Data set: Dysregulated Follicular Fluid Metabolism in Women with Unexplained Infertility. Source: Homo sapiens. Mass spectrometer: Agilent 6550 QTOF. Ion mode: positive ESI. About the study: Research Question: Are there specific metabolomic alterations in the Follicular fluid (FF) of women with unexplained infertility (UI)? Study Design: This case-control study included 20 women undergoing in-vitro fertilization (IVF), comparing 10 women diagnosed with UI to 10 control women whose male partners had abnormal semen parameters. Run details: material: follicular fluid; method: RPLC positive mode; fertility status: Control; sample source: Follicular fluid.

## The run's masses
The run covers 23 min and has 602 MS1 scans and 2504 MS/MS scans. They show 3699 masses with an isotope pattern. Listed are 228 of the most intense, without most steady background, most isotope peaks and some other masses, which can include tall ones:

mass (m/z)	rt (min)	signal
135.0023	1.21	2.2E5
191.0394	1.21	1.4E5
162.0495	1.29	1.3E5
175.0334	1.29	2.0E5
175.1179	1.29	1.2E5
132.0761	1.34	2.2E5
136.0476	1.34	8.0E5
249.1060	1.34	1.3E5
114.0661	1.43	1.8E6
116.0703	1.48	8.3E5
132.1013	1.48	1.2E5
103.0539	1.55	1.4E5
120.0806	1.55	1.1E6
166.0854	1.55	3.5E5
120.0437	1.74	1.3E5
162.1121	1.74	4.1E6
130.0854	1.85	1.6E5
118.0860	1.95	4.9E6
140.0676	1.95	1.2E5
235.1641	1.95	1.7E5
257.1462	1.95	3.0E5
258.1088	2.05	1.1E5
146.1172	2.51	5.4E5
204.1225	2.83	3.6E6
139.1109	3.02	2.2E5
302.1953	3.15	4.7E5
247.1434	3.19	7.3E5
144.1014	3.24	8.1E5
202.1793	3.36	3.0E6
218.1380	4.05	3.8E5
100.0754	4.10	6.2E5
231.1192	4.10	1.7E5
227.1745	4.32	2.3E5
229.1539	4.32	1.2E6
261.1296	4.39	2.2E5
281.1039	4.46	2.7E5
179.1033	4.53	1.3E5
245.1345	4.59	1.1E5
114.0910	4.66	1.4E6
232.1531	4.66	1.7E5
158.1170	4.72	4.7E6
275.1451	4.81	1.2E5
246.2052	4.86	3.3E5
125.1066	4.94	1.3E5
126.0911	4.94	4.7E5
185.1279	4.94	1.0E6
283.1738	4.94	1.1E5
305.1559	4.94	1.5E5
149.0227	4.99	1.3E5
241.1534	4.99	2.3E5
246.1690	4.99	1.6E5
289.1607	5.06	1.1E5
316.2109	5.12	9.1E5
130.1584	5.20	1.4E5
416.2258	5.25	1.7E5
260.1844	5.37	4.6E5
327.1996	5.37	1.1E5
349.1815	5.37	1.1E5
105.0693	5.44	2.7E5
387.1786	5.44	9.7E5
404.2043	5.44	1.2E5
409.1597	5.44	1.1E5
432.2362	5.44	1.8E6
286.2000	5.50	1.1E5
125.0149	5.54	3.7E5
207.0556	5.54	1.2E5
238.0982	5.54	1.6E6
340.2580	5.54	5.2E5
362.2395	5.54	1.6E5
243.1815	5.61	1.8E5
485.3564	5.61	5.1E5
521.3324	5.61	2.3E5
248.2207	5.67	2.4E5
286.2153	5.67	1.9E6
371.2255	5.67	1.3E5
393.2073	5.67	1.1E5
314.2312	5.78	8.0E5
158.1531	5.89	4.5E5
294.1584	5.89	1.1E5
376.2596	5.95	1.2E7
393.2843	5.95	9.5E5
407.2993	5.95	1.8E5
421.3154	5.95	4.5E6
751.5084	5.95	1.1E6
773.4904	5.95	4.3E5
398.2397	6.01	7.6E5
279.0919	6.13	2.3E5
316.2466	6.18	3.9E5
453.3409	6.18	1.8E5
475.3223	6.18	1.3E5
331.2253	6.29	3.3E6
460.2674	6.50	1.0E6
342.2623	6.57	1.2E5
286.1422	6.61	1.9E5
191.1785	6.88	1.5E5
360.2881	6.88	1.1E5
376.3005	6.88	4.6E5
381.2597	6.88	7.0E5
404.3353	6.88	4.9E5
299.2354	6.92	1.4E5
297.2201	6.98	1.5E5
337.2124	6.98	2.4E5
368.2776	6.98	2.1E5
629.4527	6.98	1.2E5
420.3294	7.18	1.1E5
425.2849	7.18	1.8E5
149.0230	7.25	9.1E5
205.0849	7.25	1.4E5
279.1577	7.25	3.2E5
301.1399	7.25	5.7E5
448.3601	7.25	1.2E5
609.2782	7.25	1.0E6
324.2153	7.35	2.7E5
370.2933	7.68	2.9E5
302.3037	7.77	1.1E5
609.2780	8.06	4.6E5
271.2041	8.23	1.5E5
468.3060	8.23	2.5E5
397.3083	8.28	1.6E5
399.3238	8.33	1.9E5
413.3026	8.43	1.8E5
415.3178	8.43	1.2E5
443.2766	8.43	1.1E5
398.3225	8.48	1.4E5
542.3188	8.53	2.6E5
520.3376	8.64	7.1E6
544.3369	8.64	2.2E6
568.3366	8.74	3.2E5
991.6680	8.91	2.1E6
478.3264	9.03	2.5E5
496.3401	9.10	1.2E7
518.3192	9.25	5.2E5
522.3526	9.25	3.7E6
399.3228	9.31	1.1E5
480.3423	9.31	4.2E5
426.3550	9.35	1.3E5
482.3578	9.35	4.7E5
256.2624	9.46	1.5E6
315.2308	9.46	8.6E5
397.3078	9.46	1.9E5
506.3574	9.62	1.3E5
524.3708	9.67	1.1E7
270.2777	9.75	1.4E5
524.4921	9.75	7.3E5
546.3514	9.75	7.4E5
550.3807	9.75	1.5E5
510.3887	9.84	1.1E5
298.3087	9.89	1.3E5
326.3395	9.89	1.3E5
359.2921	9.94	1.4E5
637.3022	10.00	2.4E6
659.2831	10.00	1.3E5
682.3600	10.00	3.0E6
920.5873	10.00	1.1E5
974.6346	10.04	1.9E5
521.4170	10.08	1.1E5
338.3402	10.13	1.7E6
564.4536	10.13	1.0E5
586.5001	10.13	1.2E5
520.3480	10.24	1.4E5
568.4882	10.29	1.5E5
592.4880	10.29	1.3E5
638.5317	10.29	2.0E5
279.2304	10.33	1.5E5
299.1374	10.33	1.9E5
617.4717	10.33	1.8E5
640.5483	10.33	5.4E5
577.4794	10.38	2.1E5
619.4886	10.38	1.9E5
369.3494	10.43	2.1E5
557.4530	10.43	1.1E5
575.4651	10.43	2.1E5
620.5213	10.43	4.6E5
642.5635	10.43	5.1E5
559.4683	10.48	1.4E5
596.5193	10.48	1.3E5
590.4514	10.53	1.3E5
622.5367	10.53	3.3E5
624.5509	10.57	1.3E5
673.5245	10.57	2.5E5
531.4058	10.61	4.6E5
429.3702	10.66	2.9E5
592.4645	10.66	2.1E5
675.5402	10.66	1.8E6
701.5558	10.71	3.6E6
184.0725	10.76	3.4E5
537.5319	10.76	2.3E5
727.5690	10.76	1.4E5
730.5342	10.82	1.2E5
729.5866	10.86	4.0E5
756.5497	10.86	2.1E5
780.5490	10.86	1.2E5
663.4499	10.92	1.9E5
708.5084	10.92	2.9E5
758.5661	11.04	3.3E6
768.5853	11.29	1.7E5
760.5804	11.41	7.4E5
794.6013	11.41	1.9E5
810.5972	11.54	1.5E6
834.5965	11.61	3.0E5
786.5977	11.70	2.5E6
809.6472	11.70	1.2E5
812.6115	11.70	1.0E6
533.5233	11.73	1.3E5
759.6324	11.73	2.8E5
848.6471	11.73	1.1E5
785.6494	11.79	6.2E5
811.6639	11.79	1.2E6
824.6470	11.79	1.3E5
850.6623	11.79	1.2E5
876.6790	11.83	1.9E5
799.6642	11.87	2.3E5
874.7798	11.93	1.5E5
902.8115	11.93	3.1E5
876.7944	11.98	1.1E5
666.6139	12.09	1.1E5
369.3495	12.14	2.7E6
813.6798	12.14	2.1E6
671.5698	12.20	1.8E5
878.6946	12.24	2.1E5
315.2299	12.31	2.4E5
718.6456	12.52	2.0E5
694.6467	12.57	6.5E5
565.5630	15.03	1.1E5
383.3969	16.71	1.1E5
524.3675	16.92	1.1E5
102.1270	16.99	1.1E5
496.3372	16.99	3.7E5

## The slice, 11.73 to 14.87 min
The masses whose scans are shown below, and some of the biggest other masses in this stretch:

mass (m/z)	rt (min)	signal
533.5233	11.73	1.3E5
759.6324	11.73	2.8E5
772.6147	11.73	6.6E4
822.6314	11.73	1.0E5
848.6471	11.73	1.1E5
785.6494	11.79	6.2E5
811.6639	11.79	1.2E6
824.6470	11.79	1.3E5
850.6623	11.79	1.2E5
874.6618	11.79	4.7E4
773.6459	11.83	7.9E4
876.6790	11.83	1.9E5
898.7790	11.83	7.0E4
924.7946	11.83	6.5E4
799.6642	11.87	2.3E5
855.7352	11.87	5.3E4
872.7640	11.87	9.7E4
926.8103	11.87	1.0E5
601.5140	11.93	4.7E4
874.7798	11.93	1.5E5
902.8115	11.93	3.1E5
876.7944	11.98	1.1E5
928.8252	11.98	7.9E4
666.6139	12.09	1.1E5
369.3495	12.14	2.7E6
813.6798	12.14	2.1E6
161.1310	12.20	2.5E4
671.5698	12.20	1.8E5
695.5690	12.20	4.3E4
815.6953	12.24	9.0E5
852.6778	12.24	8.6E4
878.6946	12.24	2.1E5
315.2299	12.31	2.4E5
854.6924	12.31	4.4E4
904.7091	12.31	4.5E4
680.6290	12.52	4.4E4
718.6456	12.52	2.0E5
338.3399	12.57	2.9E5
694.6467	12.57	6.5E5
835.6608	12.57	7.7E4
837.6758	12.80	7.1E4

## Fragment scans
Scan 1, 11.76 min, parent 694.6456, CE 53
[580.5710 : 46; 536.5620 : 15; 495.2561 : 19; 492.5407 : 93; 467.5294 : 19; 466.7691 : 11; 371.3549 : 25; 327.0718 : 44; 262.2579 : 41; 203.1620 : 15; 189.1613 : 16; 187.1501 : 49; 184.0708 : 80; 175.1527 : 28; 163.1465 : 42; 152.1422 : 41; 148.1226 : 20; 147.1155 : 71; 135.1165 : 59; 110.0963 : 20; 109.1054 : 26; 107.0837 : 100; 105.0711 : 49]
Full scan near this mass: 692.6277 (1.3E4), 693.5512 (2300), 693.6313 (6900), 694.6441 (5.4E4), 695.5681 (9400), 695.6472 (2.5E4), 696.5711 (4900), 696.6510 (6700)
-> Low-mass fragments fit 163.1465 C12H19+, 152.1422 C10H18N+, 147.1155 C11H15+, 135.1165 C10H15+, 110.0963 C7H12N+. No formula scored well. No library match.

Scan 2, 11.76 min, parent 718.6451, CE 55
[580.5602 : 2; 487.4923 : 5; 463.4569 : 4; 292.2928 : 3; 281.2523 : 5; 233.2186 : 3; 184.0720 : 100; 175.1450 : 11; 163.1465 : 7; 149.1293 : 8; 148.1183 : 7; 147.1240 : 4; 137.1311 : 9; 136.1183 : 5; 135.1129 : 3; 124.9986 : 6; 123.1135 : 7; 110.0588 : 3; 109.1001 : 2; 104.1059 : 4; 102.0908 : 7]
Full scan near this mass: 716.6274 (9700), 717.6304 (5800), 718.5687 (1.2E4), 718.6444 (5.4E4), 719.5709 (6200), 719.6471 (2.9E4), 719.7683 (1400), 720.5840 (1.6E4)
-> Low-mass fragments fit 163.1465 C12H19+, 137.1311 C10H17+, 102.0908 C5H12NO+. No formula scored well. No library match.

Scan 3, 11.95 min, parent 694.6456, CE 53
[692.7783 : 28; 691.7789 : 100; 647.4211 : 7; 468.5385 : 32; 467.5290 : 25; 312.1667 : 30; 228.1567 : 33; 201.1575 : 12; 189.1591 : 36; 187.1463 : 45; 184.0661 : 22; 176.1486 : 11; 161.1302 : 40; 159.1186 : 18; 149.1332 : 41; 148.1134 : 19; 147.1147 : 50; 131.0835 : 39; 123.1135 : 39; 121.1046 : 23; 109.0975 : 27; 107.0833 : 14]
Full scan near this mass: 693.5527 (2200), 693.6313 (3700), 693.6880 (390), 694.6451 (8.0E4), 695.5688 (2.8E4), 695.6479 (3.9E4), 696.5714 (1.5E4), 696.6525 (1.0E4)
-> Best ion formula, uncertain: C47H84NO2+. A better scan would help confirm this. Some main peaks are unassigned, so the spectrum may be mixed.

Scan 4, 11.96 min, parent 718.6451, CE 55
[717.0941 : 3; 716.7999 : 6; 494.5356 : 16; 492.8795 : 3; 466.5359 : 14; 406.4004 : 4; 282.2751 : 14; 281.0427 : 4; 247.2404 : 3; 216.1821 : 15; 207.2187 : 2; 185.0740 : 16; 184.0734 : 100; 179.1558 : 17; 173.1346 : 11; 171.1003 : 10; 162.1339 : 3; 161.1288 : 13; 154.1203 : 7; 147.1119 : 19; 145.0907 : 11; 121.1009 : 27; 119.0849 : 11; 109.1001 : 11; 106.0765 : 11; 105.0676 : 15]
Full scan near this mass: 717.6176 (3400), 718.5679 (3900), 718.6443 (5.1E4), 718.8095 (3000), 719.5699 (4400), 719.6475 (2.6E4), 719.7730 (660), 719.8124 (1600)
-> Low-mass fragments fit 147.1119 C6H15N2O2+, 121.1009 C9H13+, 119.0849 C9H11+, 109.1001 C8H13+. No formula scored well. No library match.

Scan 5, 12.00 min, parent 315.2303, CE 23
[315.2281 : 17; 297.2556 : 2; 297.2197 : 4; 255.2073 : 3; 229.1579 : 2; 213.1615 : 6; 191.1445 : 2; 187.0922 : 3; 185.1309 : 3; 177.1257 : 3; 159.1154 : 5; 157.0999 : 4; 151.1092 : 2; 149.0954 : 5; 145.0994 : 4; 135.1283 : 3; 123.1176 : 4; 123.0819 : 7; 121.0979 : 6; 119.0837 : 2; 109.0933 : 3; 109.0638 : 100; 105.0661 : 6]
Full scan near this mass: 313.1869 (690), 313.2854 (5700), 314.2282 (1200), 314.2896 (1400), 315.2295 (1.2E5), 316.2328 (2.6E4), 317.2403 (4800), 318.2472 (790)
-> Tentatively progesterone, CC(=O)C1CCC2C3CCC4=CC(=O)CCC4(C)C3CCC12C or a related isomer (C21H30O2, [M+H]+).
Peaks: 315.2281: precursor; 297.2197: C21H29O+ (H2O lost); 213.1615: C16H21+; 159.1154: C12H15+; 149.0954: C10H13O+; 109.0638: C7H9O+
Structure candidates for C21H30O2 [M+H]+, most likely first: progesterone, CC(=O)C1CCC2C3CCC4=CC(=O)CCC4(C)C3CCC12C, p=0.25; CC(=O)C1CCC2C1CCC1(C)C2CCC2=CC(=O)CCC21C, p=0.15; C=C1CCC(O)CC1=CC=C1CCCC2(C)C(C(C)=O)CCC12, p=0.09; CC(C)C12CCC3C(CCC4=CC(=O)CCC43C)C1CCC2=O, p=0.05; CC(=O)C1CCC2C3CCC4=CCC(=O)CC4(C)C3CCC12C, p=0.04; not listed, p=0.42

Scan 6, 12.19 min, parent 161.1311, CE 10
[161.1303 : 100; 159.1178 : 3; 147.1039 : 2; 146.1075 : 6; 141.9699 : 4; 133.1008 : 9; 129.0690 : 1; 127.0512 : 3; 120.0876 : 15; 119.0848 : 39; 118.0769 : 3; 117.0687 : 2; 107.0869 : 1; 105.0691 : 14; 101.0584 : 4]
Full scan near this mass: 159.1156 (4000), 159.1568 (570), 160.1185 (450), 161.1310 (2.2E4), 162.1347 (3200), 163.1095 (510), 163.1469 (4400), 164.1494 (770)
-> The ion is C12H17+. May be an in-source fragment.
Peaks: 161.1303: precursor; 146.1075: C11H14+•; 133.1008: C10H13+ (C2H4 lost); 119.0848: C9H11+ (C3H6 lost); 117.0687: C9H9+ (C3H8 lost); 105.0691: C8H9+ (C4H8 lost)

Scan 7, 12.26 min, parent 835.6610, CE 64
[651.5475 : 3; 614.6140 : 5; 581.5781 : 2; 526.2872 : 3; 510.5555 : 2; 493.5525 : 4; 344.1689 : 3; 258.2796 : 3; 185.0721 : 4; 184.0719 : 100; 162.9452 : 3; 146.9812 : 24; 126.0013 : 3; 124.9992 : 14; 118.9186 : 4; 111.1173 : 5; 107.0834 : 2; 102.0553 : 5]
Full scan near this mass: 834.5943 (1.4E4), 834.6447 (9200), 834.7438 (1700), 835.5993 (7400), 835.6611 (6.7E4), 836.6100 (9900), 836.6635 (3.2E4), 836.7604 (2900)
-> The ion is C47H93N2NaO6P+. Class: Sphingolipids. Another ion of the same compound would help confirm this.
Peaks: 146.9812: C2H5NaO4P+; 102.0553: C4H8NO2+

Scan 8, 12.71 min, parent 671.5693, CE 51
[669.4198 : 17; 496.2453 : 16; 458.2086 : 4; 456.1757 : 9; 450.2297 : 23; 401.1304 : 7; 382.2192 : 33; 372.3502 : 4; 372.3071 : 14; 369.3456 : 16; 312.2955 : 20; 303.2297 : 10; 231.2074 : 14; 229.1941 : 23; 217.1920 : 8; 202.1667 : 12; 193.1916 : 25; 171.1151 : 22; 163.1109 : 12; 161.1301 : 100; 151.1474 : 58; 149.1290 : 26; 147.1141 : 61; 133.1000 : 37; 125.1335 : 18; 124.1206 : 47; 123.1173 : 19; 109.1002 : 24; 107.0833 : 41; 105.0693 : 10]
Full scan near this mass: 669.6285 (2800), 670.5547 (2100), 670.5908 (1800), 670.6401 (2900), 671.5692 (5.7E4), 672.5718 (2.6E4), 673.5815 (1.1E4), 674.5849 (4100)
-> The ion is C45H76NaO2+. Class: Steroids and steroid derivatives. Another ion of the same compound would help confirm this.
Peaks: 303.2297: C20H31O2+; 229.1941: C17H25+; 171.1151: C13H15+; 163.1109: C11H15O+; 151.1474: C11H19+; 133.1000: C10H13+; 109.1002: C8H13+; 105.0693: C8H9+

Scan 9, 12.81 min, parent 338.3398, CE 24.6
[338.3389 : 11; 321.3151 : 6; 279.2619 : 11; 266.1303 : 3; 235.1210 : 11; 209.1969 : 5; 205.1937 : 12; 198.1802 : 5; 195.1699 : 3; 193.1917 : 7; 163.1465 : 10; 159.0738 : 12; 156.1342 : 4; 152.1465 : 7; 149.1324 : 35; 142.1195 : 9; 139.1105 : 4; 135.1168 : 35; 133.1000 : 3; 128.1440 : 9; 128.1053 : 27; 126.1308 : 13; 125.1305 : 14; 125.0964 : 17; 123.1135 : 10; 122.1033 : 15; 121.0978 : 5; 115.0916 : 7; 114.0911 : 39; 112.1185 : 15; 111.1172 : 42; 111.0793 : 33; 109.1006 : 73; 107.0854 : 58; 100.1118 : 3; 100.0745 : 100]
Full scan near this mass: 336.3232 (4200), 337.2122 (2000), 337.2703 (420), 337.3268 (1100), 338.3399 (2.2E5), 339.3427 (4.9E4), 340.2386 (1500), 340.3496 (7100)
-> Tentatively the lipid FA 22:1 amide (C22H43NO, [M+H]+).
Peaks: 338.3389: precursor; 163.1465: C12H19+; 149.1324: C11H17+; 139.1105: C9H15O+; 135.1168: C10H15+; 128.1053: C7H14NO+; 114.0911: C6H12NO+; 111.0793: C7H11O+; 109.1006: C8H13+; 107.0854: C8H11+; 100.0745: C5H10NO+

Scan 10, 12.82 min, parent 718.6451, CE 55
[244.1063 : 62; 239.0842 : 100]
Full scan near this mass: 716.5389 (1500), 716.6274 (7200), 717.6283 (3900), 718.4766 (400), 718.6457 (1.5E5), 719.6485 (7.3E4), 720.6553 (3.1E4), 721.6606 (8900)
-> Best ion formula, uncertain: C49H84NO2+. A better scan would help confirm this.

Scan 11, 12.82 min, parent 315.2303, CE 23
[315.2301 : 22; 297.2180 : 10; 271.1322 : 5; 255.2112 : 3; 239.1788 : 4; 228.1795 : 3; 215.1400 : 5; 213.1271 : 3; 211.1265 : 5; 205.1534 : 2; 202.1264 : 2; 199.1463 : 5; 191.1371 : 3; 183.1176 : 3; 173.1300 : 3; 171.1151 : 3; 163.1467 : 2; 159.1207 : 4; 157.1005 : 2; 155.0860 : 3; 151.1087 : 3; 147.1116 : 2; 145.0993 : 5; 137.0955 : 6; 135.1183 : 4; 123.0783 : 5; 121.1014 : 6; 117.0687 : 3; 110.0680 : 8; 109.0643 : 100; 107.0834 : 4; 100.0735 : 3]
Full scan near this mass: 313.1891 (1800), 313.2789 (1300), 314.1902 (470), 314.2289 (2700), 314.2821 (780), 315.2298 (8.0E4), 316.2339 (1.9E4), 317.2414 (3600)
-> The ion is C21H31O2+. A better scan would help confirm this.
Peaks: 315.2301: precursor; 297.2180: C21H29O+ (H2O lost); 239.1788: C18H23+ (C3H8O2 lost); 199.1463: C15H19+; 145.0993: C11H13+; 137.0955: C9H13O+; 109.0643: C7H9O+

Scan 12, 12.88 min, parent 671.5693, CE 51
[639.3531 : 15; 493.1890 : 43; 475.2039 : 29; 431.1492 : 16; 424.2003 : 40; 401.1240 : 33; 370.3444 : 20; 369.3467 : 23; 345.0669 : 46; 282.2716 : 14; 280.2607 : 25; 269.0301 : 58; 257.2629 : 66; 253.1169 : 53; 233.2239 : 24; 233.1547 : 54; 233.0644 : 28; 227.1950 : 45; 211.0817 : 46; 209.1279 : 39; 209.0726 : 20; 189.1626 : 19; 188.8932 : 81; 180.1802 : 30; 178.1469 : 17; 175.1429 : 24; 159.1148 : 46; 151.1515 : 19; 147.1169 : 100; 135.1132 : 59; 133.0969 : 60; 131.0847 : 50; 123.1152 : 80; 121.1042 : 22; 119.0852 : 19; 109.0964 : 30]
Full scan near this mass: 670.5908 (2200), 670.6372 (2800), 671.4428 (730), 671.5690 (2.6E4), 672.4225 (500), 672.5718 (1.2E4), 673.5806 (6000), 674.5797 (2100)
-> The ion is C45H76NaO2+. Another ion of the same compound would help confirm this. Some main peaks are unassigned, so the spectrum may be mixed.

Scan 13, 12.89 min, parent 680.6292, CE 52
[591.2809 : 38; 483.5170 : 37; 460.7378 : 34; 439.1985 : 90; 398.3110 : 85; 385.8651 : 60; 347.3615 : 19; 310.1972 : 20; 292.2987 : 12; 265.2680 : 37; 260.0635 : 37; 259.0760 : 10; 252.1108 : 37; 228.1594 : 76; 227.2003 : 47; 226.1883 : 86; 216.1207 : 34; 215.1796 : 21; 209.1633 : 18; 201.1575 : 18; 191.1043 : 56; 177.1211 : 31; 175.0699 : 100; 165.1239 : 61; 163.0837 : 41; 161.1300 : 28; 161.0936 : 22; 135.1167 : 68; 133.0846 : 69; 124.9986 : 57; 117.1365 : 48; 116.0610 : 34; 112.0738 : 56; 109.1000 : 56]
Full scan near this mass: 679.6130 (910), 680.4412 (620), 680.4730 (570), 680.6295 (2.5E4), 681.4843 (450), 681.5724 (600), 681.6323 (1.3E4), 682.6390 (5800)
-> Low-mass fragments fit 135.1167 C10H15+, 109.1000 C8H13+. No formula scored well. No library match.

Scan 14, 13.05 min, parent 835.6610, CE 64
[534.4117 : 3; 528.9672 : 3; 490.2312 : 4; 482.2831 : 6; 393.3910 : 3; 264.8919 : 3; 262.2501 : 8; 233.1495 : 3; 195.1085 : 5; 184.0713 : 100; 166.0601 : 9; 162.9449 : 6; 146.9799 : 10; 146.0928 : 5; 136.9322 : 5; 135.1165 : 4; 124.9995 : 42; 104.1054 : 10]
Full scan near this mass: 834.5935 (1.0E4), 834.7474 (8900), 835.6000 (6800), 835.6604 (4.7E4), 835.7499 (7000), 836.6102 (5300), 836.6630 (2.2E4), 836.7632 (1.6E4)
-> The ion is C47H93N2NaO6P+. Class: Sphingolipids. Another ion of the same compound would help confirm this.
Peaks: 195.1085: C8H16N2NaO2+; 146.0928: C8H13NNa+; 104.1054: C5H14NO+

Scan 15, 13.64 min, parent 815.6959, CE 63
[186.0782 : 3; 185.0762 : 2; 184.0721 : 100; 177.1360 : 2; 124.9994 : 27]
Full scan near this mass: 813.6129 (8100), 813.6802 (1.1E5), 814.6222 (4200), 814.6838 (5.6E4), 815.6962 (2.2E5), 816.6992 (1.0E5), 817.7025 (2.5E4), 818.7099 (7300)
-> Lipid: SM 42:1;O2 (C47H95N2O6P, [M+H]+).
Peaks: 184.0721: C5H15NO4P+; 124.9994: C2H6O4P+

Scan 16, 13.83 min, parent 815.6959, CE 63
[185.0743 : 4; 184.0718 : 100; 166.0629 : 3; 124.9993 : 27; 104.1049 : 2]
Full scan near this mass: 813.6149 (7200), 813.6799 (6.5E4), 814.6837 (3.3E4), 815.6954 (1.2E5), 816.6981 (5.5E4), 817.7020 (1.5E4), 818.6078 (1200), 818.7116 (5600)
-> Lipid: SM 42:1;O2 (C47H95N2O6P, [M+H]+).
Peaks: 184.0718: C5H15NO4P+; 124.9993: C2H6O4P+

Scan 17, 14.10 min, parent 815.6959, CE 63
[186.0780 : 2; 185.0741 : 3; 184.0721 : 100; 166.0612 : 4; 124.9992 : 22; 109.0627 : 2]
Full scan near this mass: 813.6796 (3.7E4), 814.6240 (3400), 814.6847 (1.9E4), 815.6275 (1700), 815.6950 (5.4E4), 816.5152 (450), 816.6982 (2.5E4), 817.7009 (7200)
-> Lipid: SM 42:1;O2 (C47H95N2O6P, [M+H]+). Only the total of carbons and double bonds is known.
Peaks: 184.0721: C5H15NO4P+; 166.0612: C5H13NO3P+; 124.9992: C2H6O4P+

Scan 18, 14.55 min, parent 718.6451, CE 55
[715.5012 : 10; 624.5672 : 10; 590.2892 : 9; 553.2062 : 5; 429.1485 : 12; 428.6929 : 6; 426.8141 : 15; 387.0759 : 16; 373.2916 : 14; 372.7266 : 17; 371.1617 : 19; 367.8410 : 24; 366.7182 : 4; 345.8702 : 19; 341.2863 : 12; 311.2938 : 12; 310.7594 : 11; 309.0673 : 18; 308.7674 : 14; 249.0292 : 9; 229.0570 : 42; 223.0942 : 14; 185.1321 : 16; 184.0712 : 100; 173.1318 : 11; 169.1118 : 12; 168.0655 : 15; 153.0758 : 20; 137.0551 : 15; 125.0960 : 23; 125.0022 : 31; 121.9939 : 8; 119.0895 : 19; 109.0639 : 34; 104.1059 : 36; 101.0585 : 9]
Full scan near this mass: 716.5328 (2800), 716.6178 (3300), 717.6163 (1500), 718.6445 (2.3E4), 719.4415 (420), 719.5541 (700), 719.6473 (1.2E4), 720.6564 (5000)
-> Low-mass fragments fit 173.1318 C13H17+, 125.0960 C8H13O+, 104.1059 C5H14NO+. Commonly read as 104.1059 (choline), though other structures fit. No formula scored well. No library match.

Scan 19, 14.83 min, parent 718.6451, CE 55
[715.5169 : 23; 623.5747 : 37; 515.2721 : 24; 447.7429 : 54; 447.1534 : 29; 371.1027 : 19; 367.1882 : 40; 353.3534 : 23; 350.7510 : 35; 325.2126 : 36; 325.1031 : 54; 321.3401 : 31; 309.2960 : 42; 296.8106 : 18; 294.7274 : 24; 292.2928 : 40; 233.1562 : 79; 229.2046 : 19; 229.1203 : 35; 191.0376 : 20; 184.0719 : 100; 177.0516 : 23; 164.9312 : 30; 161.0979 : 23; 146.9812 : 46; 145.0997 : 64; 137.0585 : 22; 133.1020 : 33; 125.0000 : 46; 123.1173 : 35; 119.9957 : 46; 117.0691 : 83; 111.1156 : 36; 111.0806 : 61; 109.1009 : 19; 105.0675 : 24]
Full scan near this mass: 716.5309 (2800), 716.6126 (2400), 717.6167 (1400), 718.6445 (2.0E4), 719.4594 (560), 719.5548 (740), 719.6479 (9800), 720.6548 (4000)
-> Low-mass fragments fit 145.0997 C11H13+, 117.0691 C9H9+, 111.1156 C8H15+, 111.0806 C7H11O+, 109.1009 C8H13+. No formula scored well. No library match.

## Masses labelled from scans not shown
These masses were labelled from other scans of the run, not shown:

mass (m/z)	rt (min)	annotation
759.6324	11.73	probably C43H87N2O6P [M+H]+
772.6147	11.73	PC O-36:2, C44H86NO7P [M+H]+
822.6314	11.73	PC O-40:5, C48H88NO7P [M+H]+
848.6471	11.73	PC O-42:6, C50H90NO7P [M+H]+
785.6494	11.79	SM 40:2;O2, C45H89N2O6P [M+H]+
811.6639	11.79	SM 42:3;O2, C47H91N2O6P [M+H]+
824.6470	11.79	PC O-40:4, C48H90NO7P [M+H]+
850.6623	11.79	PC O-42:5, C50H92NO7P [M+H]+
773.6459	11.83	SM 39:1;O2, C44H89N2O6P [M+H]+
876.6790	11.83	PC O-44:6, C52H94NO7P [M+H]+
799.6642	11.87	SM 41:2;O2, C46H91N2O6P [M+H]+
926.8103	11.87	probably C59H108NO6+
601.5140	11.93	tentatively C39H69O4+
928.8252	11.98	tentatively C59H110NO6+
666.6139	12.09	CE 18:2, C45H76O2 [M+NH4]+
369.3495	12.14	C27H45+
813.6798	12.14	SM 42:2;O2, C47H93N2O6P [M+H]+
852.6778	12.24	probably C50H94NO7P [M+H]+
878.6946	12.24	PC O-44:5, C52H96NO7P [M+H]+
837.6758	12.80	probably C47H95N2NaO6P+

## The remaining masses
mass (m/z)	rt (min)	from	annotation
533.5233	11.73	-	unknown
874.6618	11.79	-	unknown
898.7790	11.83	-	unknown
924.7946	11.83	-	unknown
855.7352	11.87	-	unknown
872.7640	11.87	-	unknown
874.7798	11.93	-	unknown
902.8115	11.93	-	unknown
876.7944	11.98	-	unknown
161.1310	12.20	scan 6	C12H17+
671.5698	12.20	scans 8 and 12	probably C45H76NaO2+
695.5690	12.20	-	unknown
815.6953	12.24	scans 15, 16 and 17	SM 42:1;O2, C47H95N2O6P [M+H]+
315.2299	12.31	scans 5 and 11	tentatively progesterone or an isomer, C21H30O2 [M+H]+
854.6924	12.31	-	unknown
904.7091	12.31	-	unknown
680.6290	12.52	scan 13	unknown
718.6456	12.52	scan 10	tentatively C49H84NO2+
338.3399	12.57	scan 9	tentatively FA 22:1 amide, C22H43NO [M+H]+, usually a lab contaminant
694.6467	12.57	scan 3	tentatively C47H84NO2+ (the spectrum may be mixed)
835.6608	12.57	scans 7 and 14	probably C47H93N2NaO6P+